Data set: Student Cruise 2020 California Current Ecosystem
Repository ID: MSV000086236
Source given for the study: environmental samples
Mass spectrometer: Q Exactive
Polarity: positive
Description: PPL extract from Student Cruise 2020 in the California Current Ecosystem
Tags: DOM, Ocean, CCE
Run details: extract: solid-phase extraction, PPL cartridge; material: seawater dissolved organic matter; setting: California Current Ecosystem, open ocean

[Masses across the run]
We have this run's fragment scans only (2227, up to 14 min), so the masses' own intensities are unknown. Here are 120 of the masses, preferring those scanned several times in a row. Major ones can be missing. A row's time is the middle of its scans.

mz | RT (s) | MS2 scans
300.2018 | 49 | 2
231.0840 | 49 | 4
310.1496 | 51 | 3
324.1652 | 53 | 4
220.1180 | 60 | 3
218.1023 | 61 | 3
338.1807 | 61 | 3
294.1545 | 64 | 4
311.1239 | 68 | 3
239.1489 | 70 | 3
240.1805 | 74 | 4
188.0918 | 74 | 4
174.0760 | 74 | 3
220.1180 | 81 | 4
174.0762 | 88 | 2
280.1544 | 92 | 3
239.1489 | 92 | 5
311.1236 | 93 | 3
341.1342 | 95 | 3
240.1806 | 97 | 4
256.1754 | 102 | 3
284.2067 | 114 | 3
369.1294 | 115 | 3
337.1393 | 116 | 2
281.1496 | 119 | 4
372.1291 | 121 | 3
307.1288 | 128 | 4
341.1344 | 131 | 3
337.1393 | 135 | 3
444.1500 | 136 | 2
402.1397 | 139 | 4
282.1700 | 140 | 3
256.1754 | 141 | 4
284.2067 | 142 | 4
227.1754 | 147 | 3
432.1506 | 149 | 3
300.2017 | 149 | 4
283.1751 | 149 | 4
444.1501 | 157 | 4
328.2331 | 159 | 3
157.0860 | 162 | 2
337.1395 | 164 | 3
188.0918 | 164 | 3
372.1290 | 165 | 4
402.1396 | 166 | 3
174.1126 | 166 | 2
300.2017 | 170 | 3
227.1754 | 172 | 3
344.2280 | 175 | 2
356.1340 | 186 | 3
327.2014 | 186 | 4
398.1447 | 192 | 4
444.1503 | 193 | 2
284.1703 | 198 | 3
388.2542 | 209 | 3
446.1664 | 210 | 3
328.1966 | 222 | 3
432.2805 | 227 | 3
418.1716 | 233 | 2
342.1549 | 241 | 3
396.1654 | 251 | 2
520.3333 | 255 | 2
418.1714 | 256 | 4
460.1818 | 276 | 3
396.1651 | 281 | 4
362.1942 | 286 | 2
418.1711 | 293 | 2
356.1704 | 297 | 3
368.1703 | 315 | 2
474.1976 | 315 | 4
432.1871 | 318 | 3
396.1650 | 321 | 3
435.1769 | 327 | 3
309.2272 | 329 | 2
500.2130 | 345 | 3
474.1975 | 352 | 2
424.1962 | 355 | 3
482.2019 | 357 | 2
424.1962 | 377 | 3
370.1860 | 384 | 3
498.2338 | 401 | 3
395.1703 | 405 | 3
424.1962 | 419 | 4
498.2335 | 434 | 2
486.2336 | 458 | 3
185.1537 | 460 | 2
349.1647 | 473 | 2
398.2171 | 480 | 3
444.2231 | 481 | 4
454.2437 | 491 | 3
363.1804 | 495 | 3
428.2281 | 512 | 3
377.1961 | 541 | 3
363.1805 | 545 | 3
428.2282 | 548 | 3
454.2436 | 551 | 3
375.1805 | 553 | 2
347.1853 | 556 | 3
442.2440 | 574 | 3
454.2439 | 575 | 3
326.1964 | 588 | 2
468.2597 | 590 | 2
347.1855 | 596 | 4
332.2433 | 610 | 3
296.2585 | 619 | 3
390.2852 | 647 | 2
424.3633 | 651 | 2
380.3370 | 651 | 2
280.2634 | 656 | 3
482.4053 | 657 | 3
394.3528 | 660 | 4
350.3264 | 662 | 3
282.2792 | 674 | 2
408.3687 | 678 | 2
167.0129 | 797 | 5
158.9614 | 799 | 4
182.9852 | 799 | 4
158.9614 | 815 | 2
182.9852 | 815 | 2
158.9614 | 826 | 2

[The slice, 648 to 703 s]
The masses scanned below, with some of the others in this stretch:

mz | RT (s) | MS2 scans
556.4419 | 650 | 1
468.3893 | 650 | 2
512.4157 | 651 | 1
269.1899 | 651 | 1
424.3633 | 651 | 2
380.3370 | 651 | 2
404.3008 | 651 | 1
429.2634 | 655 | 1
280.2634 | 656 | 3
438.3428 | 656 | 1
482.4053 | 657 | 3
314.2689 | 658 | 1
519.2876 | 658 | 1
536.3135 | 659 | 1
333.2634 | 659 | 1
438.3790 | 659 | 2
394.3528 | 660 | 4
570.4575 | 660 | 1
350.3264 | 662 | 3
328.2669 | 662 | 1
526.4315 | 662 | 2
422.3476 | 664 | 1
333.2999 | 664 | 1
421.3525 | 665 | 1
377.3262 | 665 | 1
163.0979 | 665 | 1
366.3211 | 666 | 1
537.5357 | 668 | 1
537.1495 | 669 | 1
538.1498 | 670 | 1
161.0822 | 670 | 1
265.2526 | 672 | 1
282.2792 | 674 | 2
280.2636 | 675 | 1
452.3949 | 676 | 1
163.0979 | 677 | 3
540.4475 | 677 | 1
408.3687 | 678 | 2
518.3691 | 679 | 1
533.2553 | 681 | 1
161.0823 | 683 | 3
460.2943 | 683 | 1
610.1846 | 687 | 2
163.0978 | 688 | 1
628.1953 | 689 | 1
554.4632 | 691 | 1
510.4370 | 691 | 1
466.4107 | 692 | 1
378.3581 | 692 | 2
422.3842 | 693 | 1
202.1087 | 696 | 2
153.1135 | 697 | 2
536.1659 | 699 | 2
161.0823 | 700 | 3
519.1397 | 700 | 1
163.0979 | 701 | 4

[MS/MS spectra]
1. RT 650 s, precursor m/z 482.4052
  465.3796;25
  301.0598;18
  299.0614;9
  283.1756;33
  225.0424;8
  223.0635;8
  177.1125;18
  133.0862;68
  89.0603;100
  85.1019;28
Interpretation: Likely formula C25H52O7 ([M+NH4]+, ion C25H56NO7+). (p = 0.95). Class: Organooxygen compounds.
Fragment ions: 465.3796 = C25H53O7+ (NH3 lost) | 283.1756 = C12H27O7+ | 85.1019 = C6H13+

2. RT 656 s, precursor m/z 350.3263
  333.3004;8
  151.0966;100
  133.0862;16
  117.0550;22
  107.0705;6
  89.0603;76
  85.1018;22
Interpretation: Likely formula C19H40O4 ([M+NH4]+, ion C19H44NO4+). (p = 0.99). Class: Organooxygen compounds.
Ranked candidates for C19H40O4 [M+NH4]+: 2-[2-(2-tridecoxyethoxy)ethoxy]ethanol, CCCCCCCCCCCCCOCCOCCOCCO, p=0.48 | something else, p=0.52
Fragment ions: 333.3004 = C19H41O4+ (NH3 lost) | 151.0966 = C6H15O4+ | 117.0550 = C5H9O3+ | 107.0705 = C4H11O3+ | 85.1018 = C6H13+

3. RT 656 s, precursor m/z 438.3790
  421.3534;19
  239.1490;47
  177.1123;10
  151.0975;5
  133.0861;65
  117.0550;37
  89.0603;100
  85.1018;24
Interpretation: Likely formula C23H48O6 ([M+NH4]+, ion C23H52NO6+). (p = 0.98).
Fragment ions: 421.3534 = C23H49O6+ (NH3 lost) | 239.1490 = C10H23O6+ | 151.0975 = C6H15O4+ | 117.0550 = C5H9O3+ | 85.1018 = C6H13+

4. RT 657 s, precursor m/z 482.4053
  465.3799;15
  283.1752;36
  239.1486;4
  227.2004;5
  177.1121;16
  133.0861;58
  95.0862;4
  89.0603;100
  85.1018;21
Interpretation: Likely formula C25H52O7 ([M+NH4]+, ion C25H56NO7+). (p = 0.98). Class: Organooxygen compounds.
Fragment ions: 465.3799 = C25H53O7+ (NH3 lost) | 95.0862 = C7H11+ | 85.1018 = C6H13+

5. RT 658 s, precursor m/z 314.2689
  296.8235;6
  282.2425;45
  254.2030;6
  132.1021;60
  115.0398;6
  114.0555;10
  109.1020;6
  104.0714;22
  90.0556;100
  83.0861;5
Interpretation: Likely formula C18H35NO3 ([M+H]+, ion C18H36NO3+). (p = 0.90). Class: Carboxylic acids and derivatives.
Fragment ions: 132.1021 = C6H14NO2+ | 115.0398 = C5H7O3+ | 114.0555 = C5H8NO2+ | 109.1020 = C8H13+ | 104.0714 = C4H10NO2+ | 90.0556 = C3H8NO2+ | 83.0861 = C6H11+

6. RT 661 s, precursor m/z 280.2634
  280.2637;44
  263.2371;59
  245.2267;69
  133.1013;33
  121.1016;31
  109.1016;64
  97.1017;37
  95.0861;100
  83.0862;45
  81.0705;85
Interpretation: Composition C18H34NO+; not identified further. (p = 0.99). Class: Fatty Acyls.
Fragment ions: 280.2637 = C18H34NO+ precursor | 263.2371 = C18H31O+ (NH3 lost) | 245.2267 = C18H29+ (H2O + NH3 lost) | 133.1013 = C10H13+ | 121.1016 = C9H13+ | 109.1016 = C8H13+ | 97.1017 = C7H13+ | 95.0861 = C7H11+ | 83.0862 = C6H11+ | 81.0705 = C6H9+

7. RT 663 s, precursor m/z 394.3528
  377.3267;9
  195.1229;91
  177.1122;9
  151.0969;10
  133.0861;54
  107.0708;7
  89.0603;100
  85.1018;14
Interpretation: Likely formula C21H44O5 ([M+NH4]+, ion C21H48NO5+). (p = 0.98). Class: Organooxygen compounds.
Ranked candidates for C21H44O5 [M+NH4]+: 2-[2-[2-(2-tridecoxyethoxy)ethoxy]ethoxy]ethanol, CCCCCCCCCCCCCOCCOCCOCCOCCO, p=0.13 | 2-[2-[2-(2-tridecan-7-yloxyethoxy)ethoxy]ethoxy]ethanol, CCCCCCC(CCCCCC)OCCOCCOCCOCCO, p=0.06 | CCCCCCCCCCCC(C)OCCOCCOCCOCCO (in silico), p=0.04 | something else, p=0.77
Fragment ions: 377.3267 = C21H45O5+ (NH3 lost) | 195.1229 = C8H19O5+ | 151.0969 = C6H15O4+ | 107.0708 = C4H11O3+ | 85.1018 = C6H13+

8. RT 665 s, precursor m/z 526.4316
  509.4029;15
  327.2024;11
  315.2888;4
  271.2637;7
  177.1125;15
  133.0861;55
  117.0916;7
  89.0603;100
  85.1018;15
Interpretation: Likely formula C27H56O8 ([M+NH4]+, ion C27H60NO8+). (p = 0.96). Class: Organooxygen compounds.
Ranked candidates for C27H56O8 [M+NH4]+: CCCCCCCCCCCCCOCCOCCOCCOCCOCCOCCOCCO, p=0.19 | CCCCCCCCCCCC(C)OCCOCCOCCOCCOCCOCCOCCO (in silico), p=0.10 | something else, p=0.71
Fragment ions: 327.2024 = C14H31O8+ | 271.2637 = C17H35O2+ | 117.0916 = C6H13O2+ | 85.1018 = C6H13+

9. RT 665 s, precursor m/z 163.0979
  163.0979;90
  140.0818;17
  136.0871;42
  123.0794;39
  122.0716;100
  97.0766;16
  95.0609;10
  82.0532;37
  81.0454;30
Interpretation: Composition C8H11N4+; not identified further. (p = 1.00).
Fragment ions: 163.0979 = C8H11N4+ precursor | 136.0871 = C7H10N3+ (HCN lost) | 123.0794 = C6H9N3+• | 122.0716 = C6H8N3+ (C2H3N lost) | 97.0766 = C5H9N2+ (C3H2N2 lost) | 95.0609 = C5H7N2+ (C3H4N2 lost) | 81.0454 = C4H5N2+ (C4H6N2 lost)

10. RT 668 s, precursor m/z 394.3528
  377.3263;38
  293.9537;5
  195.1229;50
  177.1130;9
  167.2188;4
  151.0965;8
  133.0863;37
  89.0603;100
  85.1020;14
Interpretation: Likely formula C21H44O5 ([M+NH4]+, ion C21H48NO5+). (p = 0.95). Class: Organooxygen compounds.
Ranked candidates for C21H44O5 [M+NH4]+: 2-[2-[2-(2-tridecoxyethoxy)ethoxy]ethoxy]ethanol, CCCCCCCCCCCCCOCCOCCOCCOCCO, p=0.13 | 2-[2-[2-(2-tridecan-7-yloxyethoxy)ethoxy]ethoxy]ethanol, CCCCCCC(CCCCCC)OCCOCCOCCOCCO, p=0.06 | CCCCCCCCCCCC(C)OCCOCCOCCOCCO (in silico), p=0.04 | something else, p=0.77
Fragment ions: 195.1229 = C8H19O5+ | 151.0965 = C6H15O4+ | 85.1020 = C6H13+

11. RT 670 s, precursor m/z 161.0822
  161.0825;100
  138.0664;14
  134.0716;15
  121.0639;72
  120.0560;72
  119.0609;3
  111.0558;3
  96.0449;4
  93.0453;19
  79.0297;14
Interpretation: Composition C8H9N4+; not identified further. (p = 1.00).
Fragment ions: 161.0825 = C8H9N4+ precursor | 134.0716 = C7H8N3+ (HCN lost) | 121.0639 = C6H7N3+• | 120.0560 = C6H6N3+ (C2H3N lost) | 119.0609 = C7H7N2+ (CH2N2 lost) | 93.0453 = C5H5N2+ (C3H4N2 lost) | 79.0297 = C4H3N2+ (C4H6N2 lost)

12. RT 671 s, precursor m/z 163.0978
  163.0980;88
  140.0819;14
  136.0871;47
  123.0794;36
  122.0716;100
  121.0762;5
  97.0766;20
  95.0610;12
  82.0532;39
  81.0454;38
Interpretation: Composition C8H11N4+; not identified further. (p = 1.00).
Fragment ions: 163.0980 = C8H11N4+ precursor | 136.0871 = C7H10N3+ (HCN lost) | 123.0794 = C6H9N3+• | 122.0716 = C6H8N3+ (C2H3N lost) | 121.0762 = C7H9N2+ (CH2N2 lost) | 97.0766 = C5H9N2+ (C3H2N2 lost) | 95.0610 = C5H7N2+ (C3H4N2 lost) | 81.0454 = C4H5N2+ (C4H6N2 lost)

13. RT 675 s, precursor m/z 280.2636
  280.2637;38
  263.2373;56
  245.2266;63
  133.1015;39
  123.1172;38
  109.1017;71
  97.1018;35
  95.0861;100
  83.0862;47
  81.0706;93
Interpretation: Composition C18H34NO+; not identified further. (p = 0.99). Class: Fatty Acyls.
Fragment ions: 280.2637 = C18H34NO+ precursor | 263.2373 = C18H31O+ (NH3 lost) | 245.2266 = C18H29+ (H2O + NH3 lost) | 133.1015 = C10H13+ | 123.1172 = C9H15+ | 109.1017 = C8H13+ | 97.1018 = C7H13+ | 95.0861 = C7H11+ | 83.0862 = C6H11+ | 81.0706 = C6H9+

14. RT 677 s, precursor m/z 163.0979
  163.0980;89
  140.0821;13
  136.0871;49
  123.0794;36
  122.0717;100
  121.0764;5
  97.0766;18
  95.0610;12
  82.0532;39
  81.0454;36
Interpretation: Composition C8H11N4+; not identified further. (p = 1.00).
Fragment ions: 163.0980 = C8H11N4+ precursor | 136.0871 = C7H10N3+ (HCN lost) | 123.0794 = C6H9N3+• | 122.0717 = C6H8N3+ (C2H3N lost) | 121.0764 = C7H9N2+ (CH2N2 lost) | 97.0766 = C5H9N2+ (C3H2N2 lost) | 95.0610 = C5H7N2+ (C3H4N2 lost) | 81.0454 = C4H5N2+ (C4H6N2 lost)

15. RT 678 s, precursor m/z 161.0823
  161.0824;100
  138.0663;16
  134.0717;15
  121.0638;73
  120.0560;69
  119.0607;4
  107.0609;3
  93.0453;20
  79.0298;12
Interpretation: Composition C8H9N4+; not identified further. (p = 1.00).
Fragment ions: 161.0824 = C8H9N4+ precursor | 134.0717 = C7H8N3+ (HCN lost) | 121.0638 = C6H7N3+• | 120.0560 = C6H6N3+ (C2H3N lost) | 119.0607 = C7H7N2+ (CH2N2 lost) | 107.0609 = C6H7N2+ (C2H2N2 lost) | 93.0453 = C5H5N2+ (C3H4N2 lost) | 79.0298 = C4H3N2+ (C4H6N2 lost)

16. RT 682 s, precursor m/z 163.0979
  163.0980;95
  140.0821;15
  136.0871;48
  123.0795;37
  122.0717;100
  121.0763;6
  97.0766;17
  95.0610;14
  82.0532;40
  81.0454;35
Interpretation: Composition C8H11N4+; not identified further. (p = 1.00).
Fragment ions: 163.0980 = C8H11N4+ precursor | 136.0871 = C7H10N3+ (HCN lost) | 123.0795 = C6H9N3+• | 122.0717 = C6H8N3+ (C2H3N lost) | 121.0763 = C7H9N2+ (CH2N2 lost) | 97.0766 = C5H9N2+ (C3H2N2 lost) | 95.0610 = C5H7N2+ (C3H4N2 lost) | 81.0454 = C4H5N2+ (C4H6N2 lost)

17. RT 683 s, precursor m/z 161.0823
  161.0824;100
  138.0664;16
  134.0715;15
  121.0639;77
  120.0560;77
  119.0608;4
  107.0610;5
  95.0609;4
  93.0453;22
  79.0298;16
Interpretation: Composition C8H9N4+; not identified further. (p = 1.00).
Fragment ions: 161.0824 = C8H9N4+ precursor | 134.0715 = C7H8N3+ (HCN lost) | 121.0639 = C6H7N3+• | 120.0560 = C6H6N3+ (C2H3N lost) | 119.0608 = C7H7N2+ (CH2N2 lost) | 107.0610 = C6H7N2+ (C2H2N2 lost) | 95.0609 = C5H7N2+ (C3H2N2 lost) | 93.0453 = C5H5N2+ (C3H4N2 lost) | 79.0298 = C4H3N2+ (C4H6N2 lost)

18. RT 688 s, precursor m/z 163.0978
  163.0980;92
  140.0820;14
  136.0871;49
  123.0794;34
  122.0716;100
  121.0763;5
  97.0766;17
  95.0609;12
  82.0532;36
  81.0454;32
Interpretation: Composition C8H11N4+; not identified further. (p = 1.00).
Fragment ions: 163.0980 = C8H11N4+ precursor | 136.0871 = C7H10N3+ (HCN lost) | 123.0794 = C6H9N3+• | 122.0716 = C6H8N3+ (C2H3N lost) | 121.0763 = C7H9N2+ (CH2N2 lost) | 97.0766 = C5H9N2+ (C3H2N2 lost) | 95.0609 = C5H7N2+ (C3H4N2 lost) | 81.0454 = C4H5N2+ (C4H6N2 lost)

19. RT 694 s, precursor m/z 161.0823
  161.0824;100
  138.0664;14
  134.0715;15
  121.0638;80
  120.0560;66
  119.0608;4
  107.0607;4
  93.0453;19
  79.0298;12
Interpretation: Composition C8H9N4+; not identified further. (p = 1.00).
Fragment ions: 161.0824 = C8H9N4+ precursor | 134.0715 = C7H8N3+ (HCN lost) | 121.0638 = C6H7N3+• | 120.0560 = C6H6N3+ (C2H3N lost) | 119.0608 = C7H7N2+ (CH2N2 lost) | 107.0607 = C6H7N2+ (C2H2N2 lost) | 93.0453 = C5H5N2+ (C3H4N2 lost) | 79.0298 = C4H3N2+ (C4H6N2 lost)

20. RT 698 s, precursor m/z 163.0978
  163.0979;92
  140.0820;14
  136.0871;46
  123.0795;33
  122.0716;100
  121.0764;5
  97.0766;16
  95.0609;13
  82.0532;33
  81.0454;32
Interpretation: Composition C8H11N4+; not identified further. (p = 1.00).
Fragment ions: 163.0979 = C8H11N4+ precursor | 136.0871 = C7H10N3+ (HCN lost) | 123.0795 = C6H9N3+• | 122.0716 = C6H8N3+ (C2H3N lost) | 121.0764 = C7H9N2+ (CH2N2 lost) | 97.0766 = C5H9N2+ (C3H2N2 lost) | 95.0609 = C5H7N2+ (C3H4N2 lost) | 81.0454 = C4H5N2+ (C4H6N2 lost)

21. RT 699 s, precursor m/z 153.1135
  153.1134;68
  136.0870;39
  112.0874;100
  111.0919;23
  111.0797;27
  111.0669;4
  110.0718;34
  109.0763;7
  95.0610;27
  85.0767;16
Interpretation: Composition C7H13N4+; not identified further. (p = 1.00).
Fragment ions: 153.1134 = C7H13N4+ precursor | 136.0870 = C7H10N3+ (NH3 lost) | 112.0874 = C5H10N3+ (C2H3N lost) | 111.0919 = C6H11N2+ (CH2N2 lost) | 111.0669 = C4H7N4+ (C3H6 lost) | 110.0718 = C5H8N3+ (C2H5N lost) | 109.0763 = C6H9N2+ (CH4N2 lost) | 95.0610 = C5H7N2+ (C2H6N2 lost) | 85.0767 = C4H9N2+ (C3H4N2 lost)

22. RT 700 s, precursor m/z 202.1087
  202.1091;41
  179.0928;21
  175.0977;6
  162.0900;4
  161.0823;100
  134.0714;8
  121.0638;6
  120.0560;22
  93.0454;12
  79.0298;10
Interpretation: Composition C10H12N5+; not identified further. (p = 0.99).
Fragment ions: 202.1091 = C10H12N5+ precursor | 175.0977 = C9H11N4+ (HCN lost) | 161.0823 = C8H9N4+ (C2H3N lost) | 134.0714 = C7H8N3+ (C3H4N2 lost) | 120.0560 = C6H6N3+ (C4H6N2 lost) | 93.0454 = C5H5N2+ | 79.0298 = C4H3N2+

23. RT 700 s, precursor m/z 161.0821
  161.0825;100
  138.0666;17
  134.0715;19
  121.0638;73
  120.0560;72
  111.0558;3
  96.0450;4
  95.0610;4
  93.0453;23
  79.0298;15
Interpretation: Composition C8H9N4+; not identified further. (p = 1.00).
Fragment ions: 161.0825 = C8H9N4+ precursor | 134.0715 = C7H8N3+ (HCN lost) | 121.0638 = C6H7N3+• | 120.0560 = C6H6N3+ (C2H3N lost) | 95.0610 = C5H7N2+ (C3H2N2 lost) | 93.0453 = C5H5N2+ (C3H4N2 lost) | 79.0298 = C4H3N2+ (C4H6N2 lost)

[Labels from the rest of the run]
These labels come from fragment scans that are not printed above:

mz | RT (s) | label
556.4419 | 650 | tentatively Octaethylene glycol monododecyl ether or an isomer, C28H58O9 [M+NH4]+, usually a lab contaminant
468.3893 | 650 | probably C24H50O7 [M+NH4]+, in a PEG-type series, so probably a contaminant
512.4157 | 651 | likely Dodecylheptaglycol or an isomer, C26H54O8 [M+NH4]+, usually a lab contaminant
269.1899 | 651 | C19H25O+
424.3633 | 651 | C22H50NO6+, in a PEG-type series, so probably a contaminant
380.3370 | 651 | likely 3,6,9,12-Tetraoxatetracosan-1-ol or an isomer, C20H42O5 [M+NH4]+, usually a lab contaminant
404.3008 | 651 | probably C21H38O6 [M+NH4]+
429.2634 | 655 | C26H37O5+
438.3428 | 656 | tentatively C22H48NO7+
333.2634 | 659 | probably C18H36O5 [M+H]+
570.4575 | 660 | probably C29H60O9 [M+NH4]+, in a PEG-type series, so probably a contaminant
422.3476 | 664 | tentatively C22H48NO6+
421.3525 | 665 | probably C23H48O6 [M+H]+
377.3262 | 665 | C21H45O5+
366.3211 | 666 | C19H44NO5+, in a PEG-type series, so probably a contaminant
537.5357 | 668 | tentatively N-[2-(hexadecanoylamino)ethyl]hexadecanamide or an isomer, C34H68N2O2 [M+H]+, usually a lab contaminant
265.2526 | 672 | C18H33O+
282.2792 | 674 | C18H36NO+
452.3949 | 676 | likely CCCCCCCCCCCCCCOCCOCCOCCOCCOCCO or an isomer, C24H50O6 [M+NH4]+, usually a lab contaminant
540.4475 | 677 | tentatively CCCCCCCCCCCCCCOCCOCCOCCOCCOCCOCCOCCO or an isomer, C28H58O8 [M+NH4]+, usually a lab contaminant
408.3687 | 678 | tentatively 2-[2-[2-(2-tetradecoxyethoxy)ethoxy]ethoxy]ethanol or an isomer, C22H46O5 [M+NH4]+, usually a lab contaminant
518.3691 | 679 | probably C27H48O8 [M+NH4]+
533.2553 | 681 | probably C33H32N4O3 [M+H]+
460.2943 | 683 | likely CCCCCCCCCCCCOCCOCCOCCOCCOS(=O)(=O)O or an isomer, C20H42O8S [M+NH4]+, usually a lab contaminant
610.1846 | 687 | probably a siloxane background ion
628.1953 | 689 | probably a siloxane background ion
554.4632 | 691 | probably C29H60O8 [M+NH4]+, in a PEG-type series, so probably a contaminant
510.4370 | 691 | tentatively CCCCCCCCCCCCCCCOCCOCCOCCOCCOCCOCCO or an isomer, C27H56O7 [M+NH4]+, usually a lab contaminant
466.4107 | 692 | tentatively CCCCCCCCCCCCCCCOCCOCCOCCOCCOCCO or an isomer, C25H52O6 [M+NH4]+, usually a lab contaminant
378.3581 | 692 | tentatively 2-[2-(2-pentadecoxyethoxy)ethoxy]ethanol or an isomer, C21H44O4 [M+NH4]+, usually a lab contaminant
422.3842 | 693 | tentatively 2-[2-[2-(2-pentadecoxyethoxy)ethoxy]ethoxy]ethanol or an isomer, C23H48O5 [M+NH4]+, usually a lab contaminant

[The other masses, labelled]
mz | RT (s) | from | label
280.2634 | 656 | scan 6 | C18H34NO+
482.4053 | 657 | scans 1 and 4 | probably C25H52O7 [M+NH4]+, in a PEG-type series, so probably a contaminant
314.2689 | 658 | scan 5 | probably C18H35NO3 [M+H]+
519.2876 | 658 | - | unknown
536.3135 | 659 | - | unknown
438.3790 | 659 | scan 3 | probably C23H48O6 [M+NH4]+, in a PEG-type series, so probably a contaminant
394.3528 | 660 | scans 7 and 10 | probably C21H44O5 [M+NH4]+, in a PEG-type series, so probably a contaminant
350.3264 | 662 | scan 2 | probably C19H40O4 [M+NH4]+, in a PEG-type series, so probably a contaminant
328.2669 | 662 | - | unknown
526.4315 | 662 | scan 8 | probably C27H56O8 [M+NH4]+, in a PEG-type series, so probably a contaminant
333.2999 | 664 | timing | probably [M+H]+ of the molecule that gives 350.3264 (C19H40O4), in a PEG-type series, so probably a contaminant
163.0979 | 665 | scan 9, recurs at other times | C8H11N4+ (perhaps background, or a peak's tail)
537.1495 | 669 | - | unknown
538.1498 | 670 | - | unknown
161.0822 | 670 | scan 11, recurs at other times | C8H9N4+ (perhaps background, or a peak's tail)
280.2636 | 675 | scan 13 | C18H34NO+
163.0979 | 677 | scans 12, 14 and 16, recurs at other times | C8H11N4+ (perhaps background, or a peak's tail)
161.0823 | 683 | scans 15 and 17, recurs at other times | C8H9N4+ (perhaps background, or a peak's tail)
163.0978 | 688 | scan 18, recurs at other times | C8H11N4+ (perhaps background, or a peak's tail)
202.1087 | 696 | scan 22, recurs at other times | C10H12N5+ (perhaps background, or a peak's tail)
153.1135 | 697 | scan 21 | C7H13N4+
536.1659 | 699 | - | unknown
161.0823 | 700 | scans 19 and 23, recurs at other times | C8H9N4+ (perhaps background, or a peak's tail)
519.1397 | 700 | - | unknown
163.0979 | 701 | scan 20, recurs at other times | C8H11N4+ (perhaps background, or a peak's tail)

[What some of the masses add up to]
- At 662 s, 2 masses probably come from one molecule, C19H40O4, in a PEG-type series, so probably a contaminant: 350.3264 [M+NH4]+ and 333.2999 [M+H]+.